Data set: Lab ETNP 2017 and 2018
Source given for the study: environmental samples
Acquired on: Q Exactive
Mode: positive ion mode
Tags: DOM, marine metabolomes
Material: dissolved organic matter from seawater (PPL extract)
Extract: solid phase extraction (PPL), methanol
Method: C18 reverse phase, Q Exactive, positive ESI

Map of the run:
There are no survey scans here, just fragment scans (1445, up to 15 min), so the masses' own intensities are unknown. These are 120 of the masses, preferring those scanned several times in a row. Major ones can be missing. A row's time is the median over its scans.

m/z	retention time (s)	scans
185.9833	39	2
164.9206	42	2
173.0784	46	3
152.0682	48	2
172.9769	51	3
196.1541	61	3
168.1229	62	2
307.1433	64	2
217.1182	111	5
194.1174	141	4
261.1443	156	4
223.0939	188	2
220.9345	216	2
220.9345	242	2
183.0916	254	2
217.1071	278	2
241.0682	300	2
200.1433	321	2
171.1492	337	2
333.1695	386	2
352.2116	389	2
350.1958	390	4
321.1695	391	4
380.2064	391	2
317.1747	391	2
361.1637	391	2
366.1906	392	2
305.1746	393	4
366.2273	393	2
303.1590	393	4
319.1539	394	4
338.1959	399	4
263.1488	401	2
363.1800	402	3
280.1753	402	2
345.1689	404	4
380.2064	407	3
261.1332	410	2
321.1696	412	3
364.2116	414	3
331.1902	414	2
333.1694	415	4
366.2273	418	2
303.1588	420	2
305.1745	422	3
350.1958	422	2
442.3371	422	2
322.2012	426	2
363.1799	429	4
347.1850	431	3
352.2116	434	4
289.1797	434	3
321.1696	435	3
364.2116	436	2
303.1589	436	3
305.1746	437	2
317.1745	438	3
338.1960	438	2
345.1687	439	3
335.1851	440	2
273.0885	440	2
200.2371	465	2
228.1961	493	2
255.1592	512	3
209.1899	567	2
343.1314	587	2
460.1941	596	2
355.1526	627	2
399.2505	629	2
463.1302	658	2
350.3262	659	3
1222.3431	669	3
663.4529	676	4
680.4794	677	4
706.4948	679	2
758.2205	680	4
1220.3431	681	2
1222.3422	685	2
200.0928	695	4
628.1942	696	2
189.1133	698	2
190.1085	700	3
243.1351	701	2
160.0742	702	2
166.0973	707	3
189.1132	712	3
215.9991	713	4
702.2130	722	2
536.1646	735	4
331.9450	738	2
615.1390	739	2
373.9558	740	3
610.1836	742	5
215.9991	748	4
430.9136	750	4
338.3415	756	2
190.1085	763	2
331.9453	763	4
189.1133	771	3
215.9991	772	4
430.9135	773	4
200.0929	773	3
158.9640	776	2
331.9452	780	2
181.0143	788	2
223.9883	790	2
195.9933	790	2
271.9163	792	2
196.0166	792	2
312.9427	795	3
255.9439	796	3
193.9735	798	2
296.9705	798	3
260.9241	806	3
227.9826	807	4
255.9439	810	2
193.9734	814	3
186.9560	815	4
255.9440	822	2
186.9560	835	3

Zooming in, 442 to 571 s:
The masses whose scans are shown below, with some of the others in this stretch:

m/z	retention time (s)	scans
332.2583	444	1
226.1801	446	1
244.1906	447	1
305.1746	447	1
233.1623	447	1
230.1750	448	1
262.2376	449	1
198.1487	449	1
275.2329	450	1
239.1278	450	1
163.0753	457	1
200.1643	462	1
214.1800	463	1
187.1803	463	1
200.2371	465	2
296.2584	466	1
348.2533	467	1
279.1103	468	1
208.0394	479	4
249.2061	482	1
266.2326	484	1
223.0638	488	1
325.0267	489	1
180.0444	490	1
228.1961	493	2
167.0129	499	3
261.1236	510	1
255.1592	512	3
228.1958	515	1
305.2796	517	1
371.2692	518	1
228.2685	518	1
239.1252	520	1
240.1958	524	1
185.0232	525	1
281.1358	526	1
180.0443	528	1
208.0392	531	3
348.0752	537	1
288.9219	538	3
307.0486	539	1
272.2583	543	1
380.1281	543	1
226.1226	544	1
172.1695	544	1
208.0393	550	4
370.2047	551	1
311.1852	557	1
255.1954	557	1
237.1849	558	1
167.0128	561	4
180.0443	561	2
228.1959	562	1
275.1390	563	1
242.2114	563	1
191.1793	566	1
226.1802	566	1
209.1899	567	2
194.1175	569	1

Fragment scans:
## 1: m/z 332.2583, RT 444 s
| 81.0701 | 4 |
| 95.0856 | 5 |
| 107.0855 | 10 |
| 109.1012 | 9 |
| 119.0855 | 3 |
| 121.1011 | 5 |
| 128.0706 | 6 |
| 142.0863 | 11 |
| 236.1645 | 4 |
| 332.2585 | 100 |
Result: Ion formula C21H34NO2+; adduct and structure open. Confidence 0.99.

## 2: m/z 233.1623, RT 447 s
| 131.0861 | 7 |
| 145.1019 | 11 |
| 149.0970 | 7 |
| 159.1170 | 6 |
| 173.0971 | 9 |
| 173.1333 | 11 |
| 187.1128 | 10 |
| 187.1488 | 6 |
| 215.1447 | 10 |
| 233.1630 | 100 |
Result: No confident formula. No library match.

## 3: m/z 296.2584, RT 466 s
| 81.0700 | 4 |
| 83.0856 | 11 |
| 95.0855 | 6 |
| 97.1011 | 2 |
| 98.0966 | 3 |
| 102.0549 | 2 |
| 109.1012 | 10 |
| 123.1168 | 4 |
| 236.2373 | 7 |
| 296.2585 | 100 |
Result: Neutral losses: C2H4O2 to 236.2373. Likely formula C18H33NO2 ([M+H]+, ion C18H34NO2+). Confidence 0.82.

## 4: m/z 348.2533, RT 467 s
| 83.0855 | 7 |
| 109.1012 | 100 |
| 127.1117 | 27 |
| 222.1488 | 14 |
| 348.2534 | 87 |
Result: Ion formula C21H34NO3+; adduct and structure open. Confidence 0.98.

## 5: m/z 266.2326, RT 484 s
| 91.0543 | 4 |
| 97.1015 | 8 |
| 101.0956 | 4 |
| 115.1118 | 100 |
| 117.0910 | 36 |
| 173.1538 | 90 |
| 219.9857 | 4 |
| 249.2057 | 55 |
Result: Neutral losses: NH3 to 249.2057. Likely Tri(propylene glycol) butyl ether, CCCCOCC(C)OCC(C)OCC(C)O (C13H28O4, [M+NH4]+). Confidence 0.71.
Structure candidates for C13H28O4 [M+NH4]+, most likely first: Tri(propylene glycol) butyl ether, CCCCOCC(C)OCC(C)OCC(C)O, p=0.71; 3-[3-(3-butoxypropoxy)propoxy]propan-1-ol, CCCCOCCCOCCCOCCCO, p=0.08; something else, p=0.21

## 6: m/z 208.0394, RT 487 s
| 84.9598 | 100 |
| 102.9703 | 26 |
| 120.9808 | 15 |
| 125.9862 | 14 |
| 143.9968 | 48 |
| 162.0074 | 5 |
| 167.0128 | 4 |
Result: Probably not a sample metabolite as such: calcium adduct ion, CaC7H10N3O2+. Confidence 0.80.

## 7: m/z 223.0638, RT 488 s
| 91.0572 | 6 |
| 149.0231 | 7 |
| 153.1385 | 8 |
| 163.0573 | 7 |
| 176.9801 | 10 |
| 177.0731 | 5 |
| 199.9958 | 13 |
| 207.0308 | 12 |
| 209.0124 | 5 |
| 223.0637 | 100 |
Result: Best ion formula, uncertain: C9H19S3+. A better scan would help confirm this.

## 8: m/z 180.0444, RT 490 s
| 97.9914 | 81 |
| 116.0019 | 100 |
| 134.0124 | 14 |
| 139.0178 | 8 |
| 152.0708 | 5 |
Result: Probably not a sample metabolite as such: calcium adduct ion, CaC6H10N3O+. Confidence 0.90.

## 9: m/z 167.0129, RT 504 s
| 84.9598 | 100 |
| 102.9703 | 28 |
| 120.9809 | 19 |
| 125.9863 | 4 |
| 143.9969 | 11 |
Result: Reads as inorganic or metal-containing ion. Confidence 0.80.

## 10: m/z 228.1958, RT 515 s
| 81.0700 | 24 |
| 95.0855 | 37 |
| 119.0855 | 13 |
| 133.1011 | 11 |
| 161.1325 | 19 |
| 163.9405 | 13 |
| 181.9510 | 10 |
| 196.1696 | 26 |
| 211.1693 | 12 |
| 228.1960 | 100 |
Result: Neutral losses: NH3 to 211.1693, CH4O to 196.1696. Likely formula C13H25NO2 ([M+H]+, ion C13H26NO2+). Confidence 0.85.

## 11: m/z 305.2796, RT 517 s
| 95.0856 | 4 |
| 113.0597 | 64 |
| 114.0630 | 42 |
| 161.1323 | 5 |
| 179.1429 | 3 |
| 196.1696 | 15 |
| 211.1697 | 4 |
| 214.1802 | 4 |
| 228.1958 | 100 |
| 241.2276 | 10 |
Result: Best ion formula, uncertain: C16H37N2O3+. This ion alone may not settle the call. Confidence 0.60.

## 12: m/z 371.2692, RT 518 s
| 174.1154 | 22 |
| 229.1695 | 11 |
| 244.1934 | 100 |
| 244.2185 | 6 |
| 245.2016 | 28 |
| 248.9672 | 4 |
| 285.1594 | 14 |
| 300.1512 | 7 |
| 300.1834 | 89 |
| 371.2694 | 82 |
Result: Best ion formula, uncertain: C23H35N2O2+. Confidence 0.61.

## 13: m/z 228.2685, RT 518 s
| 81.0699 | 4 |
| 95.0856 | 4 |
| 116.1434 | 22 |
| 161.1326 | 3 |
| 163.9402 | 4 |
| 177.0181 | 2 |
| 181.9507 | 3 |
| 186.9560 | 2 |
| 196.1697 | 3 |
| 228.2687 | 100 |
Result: Ion formula C15H34N+; adduct and structure open. Confidence 0.97.

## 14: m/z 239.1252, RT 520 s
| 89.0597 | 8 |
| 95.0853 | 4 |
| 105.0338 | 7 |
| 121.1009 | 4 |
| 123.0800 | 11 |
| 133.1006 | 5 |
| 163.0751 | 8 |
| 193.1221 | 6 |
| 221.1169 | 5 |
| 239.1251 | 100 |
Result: Tentatively 10-Methoxy-10-oxodecanoic acid, COC(=O)CCCCCCCCC(=O)O (C11H20O4, [M+Na]+). This ion alone may not settle the call. Confidence 0.56.

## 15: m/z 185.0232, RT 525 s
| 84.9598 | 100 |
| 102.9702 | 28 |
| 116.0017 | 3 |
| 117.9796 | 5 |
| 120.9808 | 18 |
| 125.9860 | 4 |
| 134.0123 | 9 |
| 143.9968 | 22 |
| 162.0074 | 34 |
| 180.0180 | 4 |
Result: Probably not a sample metabolite as such: calcium adduct ion, CaC5H9N2O3+. Confidence 0.93.

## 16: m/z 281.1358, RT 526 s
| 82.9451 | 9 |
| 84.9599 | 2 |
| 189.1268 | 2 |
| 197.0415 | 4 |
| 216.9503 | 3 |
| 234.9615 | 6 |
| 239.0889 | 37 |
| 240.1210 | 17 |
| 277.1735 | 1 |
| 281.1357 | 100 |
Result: Neutral losses: C3H6 to 239.0889. Best ion formula, uncertain: C13H22NaO5+. A better scan would help confirm this. Confidence 0.80.

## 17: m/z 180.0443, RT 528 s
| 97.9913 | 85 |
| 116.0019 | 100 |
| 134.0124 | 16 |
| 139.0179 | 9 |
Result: Probably not a sample metabolite as such: calcium adduct ion, CaC6H10N3O+. Confidence 0.90.

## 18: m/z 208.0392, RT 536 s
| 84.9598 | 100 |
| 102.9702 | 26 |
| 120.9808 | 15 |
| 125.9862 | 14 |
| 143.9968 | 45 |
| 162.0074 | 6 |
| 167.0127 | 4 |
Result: Probably not a sample metabolite as such: calcium adduct ion, CaC7H10N3O2+. Confidence 0.80.

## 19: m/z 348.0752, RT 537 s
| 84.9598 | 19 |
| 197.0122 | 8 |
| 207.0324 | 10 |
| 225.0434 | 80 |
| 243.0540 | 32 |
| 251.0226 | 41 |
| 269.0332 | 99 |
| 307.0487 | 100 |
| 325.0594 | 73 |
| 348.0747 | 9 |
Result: Reads as metal adduct ion. Confidence 0.64.

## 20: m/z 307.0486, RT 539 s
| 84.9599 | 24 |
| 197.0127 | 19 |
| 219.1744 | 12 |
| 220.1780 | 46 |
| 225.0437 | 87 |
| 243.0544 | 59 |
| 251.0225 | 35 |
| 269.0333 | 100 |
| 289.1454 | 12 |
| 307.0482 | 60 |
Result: Reads as metal adduct ion. A better scan would help confirm this. Confidence 0.86.

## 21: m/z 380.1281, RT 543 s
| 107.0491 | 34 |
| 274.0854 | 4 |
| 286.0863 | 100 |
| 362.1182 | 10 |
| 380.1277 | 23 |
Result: Likely formula C25H17NO3 ([M+H]+, ion C25H18NO3+). Confidence 0.88.

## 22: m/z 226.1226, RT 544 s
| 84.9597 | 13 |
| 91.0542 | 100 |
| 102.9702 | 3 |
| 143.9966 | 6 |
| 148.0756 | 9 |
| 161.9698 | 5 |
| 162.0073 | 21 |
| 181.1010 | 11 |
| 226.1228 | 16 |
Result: Neutral losses: CH3NO to 181.1010. Best ion formula, uncertain: C15H16NO+. Confidence 0.82.

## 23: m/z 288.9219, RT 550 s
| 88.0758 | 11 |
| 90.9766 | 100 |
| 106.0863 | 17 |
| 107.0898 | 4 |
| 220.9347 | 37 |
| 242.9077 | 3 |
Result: Reads as inorganic or metal-containing ion. A better scan would help confirm this. Confidence 0.78.

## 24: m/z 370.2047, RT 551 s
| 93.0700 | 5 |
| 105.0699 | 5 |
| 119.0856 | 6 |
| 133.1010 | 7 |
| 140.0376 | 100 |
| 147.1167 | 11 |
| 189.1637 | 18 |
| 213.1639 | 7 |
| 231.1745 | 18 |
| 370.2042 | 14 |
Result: Ion formula C19H32NO4S+; adduct and structure open. Confidence 0.99.

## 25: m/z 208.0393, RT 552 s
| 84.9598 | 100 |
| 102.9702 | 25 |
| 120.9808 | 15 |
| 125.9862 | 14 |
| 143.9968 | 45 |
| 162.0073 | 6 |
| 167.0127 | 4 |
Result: Probably not a sample metabolite as such: calcium adduct ion, CaC7H10N3O2+. Confidence 0.80.

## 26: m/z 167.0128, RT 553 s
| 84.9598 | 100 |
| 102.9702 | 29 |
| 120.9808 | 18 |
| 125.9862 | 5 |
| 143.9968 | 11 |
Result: Reads as inorganic or metal-containing ion. Confidence 0.80.

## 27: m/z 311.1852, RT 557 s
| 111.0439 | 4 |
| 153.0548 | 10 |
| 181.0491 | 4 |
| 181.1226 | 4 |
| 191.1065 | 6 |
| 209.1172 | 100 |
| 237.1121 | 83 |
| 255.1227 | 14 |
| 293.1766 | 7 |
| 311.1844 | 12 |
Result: Neutral losses: C4H8 to 255.1227. Likely formula C17H26O5 ([M+H]+, ion C17H27O5+). Confidence 0.83.

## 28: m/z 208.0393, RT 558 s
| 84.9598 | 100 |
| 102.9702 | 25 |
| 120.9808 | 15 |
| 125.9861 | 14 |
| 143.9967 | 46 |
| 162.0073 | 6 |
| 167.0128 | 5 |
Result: Probably not a sample metabolite as such: calcium adduct ion, CaC7H10N3O2+. Confidence 0.80.

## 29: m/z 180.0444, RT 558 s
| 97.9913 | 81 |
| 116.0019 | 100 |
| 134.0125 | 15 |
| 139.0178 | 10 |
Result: Probably not a sample metabolite as such: calcium adduct ion, CaC6H10N3O+. Confidence 0.90.

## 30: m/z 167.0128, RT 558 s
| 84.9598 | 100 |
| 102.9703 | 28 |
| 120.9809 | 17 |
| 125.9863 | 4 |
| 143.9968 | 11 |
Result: Reads as inorganic or metal-containing ion. Confidence 0.80.

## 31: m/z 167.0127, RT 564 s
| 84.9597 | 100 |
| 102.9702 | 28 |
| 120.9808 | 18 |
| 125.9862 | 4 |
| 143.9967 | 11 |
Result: Reads as inorganic or metal-containing ion. Confidence 0.80.

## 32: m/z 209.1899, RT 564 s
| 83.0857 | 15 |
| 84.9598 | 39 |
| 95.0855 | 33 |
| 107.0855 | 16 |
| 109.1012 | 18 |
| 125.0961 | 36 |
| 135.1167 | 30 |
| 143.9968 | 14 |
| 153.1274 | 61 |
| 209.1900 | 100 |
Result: Neutral losses: C4H8 to 153.1274. Ion formula C14H25O+; adduct and structure open. Confidence 1.00.

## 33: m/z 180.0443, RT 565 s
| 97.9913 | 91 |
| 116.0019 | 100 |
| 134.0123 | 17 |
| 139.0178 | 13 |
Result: Probably not a sample metabolite as such: calcium adduct ion, CaC6H10N3O+. Confidence 0.90.

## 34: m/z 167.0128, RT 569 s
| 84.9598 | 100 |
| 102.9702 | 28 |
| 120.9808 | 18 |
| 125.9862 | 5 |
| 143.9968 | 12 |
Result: Reads as inorganic or metal-containing ion. Confidence 0.80.

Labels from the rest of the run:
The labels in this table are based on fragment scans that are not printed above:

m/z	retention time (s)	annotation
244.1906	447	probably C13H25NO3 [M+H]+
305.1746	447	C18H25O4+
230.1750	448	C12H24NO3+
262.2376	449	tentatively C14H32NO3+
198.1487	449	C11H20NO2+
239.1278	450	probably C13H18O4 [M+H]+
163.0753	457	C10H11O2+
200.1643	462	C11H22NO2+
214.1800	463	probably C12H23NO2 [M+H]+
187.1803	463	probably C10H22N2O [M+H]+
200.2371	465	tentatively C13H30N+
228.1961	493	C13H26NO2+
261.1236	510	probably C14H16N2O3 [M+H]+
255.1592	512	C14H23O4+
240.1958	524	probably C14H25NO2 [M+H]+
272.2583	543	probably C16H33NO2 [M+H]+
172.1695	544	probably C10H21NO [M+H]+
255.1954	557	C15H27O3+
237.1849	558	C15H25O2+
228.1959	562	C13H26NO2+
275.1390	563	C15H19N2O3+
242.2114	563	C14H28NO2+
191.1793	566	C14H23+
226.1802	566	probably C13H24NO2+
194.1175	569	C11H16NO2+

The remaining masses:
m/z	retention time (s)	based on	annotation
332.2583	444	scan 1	C21H34NO2+
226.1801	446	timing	probably [M+H-H2O]+ of the molecule that gives 244.1906 (C13H25NO3)
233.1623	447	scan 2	unknown
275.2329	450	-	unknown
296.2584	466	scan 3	probably C18H33NO2 [M+H]+
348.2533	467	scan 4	C21H34NO3+
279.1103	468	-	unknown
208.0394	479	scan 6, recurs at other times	probably a calcium adduct ion (perhaps background, or a peak's tail)
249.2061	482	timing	probably [M+H]+ of the molecule that gives 266.2326 (likely Tri(propylene glycol) butyl ether), usually a lab contaminant
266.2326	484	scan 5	likely Tri(propylene glycol) butyl ether, C13H28O4 [M+NH4]+, usually a lab contaminant
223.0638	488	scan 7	tentatively C9H19S3+
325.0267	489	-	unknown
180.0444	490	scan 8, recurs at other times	probably a calcium adduct ion (perhaps background, or a peak's tail)
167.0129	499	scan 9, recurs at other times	probably an inorganic or metal-containing ion (perhaps background, or a peak's tail)
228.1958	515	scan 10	probably C13H25NO2 [M+H]+
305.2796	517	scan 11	tentatively C16H37N2O3+
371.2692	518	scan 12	tentatively C23H35N2O2+
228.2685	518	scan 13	C15H34N+
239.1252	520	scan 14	tentatively 10-Methoxy-10-oxodecanoic acid, C11H20O4 [M+Na]+, usually a lab contaminant
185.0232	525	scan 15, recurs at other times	probably a calcium adduct ion (perhaps background, or a peak's tail)
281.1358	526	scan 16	tentatively C13H22NaO5+
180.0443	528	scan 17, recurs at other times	probably a calcium adduct ion (perhaps background, or a peak's tail)
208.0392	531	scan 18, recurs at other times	probably a calcium adduct ion (perhaps background, or a peak's tail)
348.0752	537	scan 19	probably a metal adduct ion
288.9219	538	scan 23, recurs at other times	probably an inorganic or metal-containing ion (perhaps background, or a peak's tail)
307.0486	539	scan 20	probably a metal adduct ion
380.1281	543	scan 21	probably C25H17NO3 [M+H]+
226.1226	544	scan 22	tentatively C15H16NO+
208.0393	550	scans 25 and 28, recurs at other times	probably a calcium adduct ion (perhaps background, or a peak's tail)
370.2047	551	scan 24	C19H32NO4S+
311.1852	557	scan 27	probably C17H26O5 [M+H]+
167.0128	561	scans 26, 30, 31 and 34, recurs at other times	probably an inorganic or metal-containing ion (perhaps background, or a peak's tail)
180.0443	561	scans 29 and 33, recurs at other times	probably a calcium adduct ion (perhaps background, or a peak's tail)
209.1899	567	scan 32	C14H25O+

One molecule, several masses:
- At 447 s, 2 masses probably come from one molecule, C13H25NO3: 244.1906 [M+H]+ and 226.1801 [M+H-H2O]+.
- At 484 s, 2 masses probably come from one molecule, likely Tri(propylene glycol) butyl ether (C13H28O4), usually a lab contaminant: 266.2326 [M+NH4]+ and 249.2061 [M+H]+.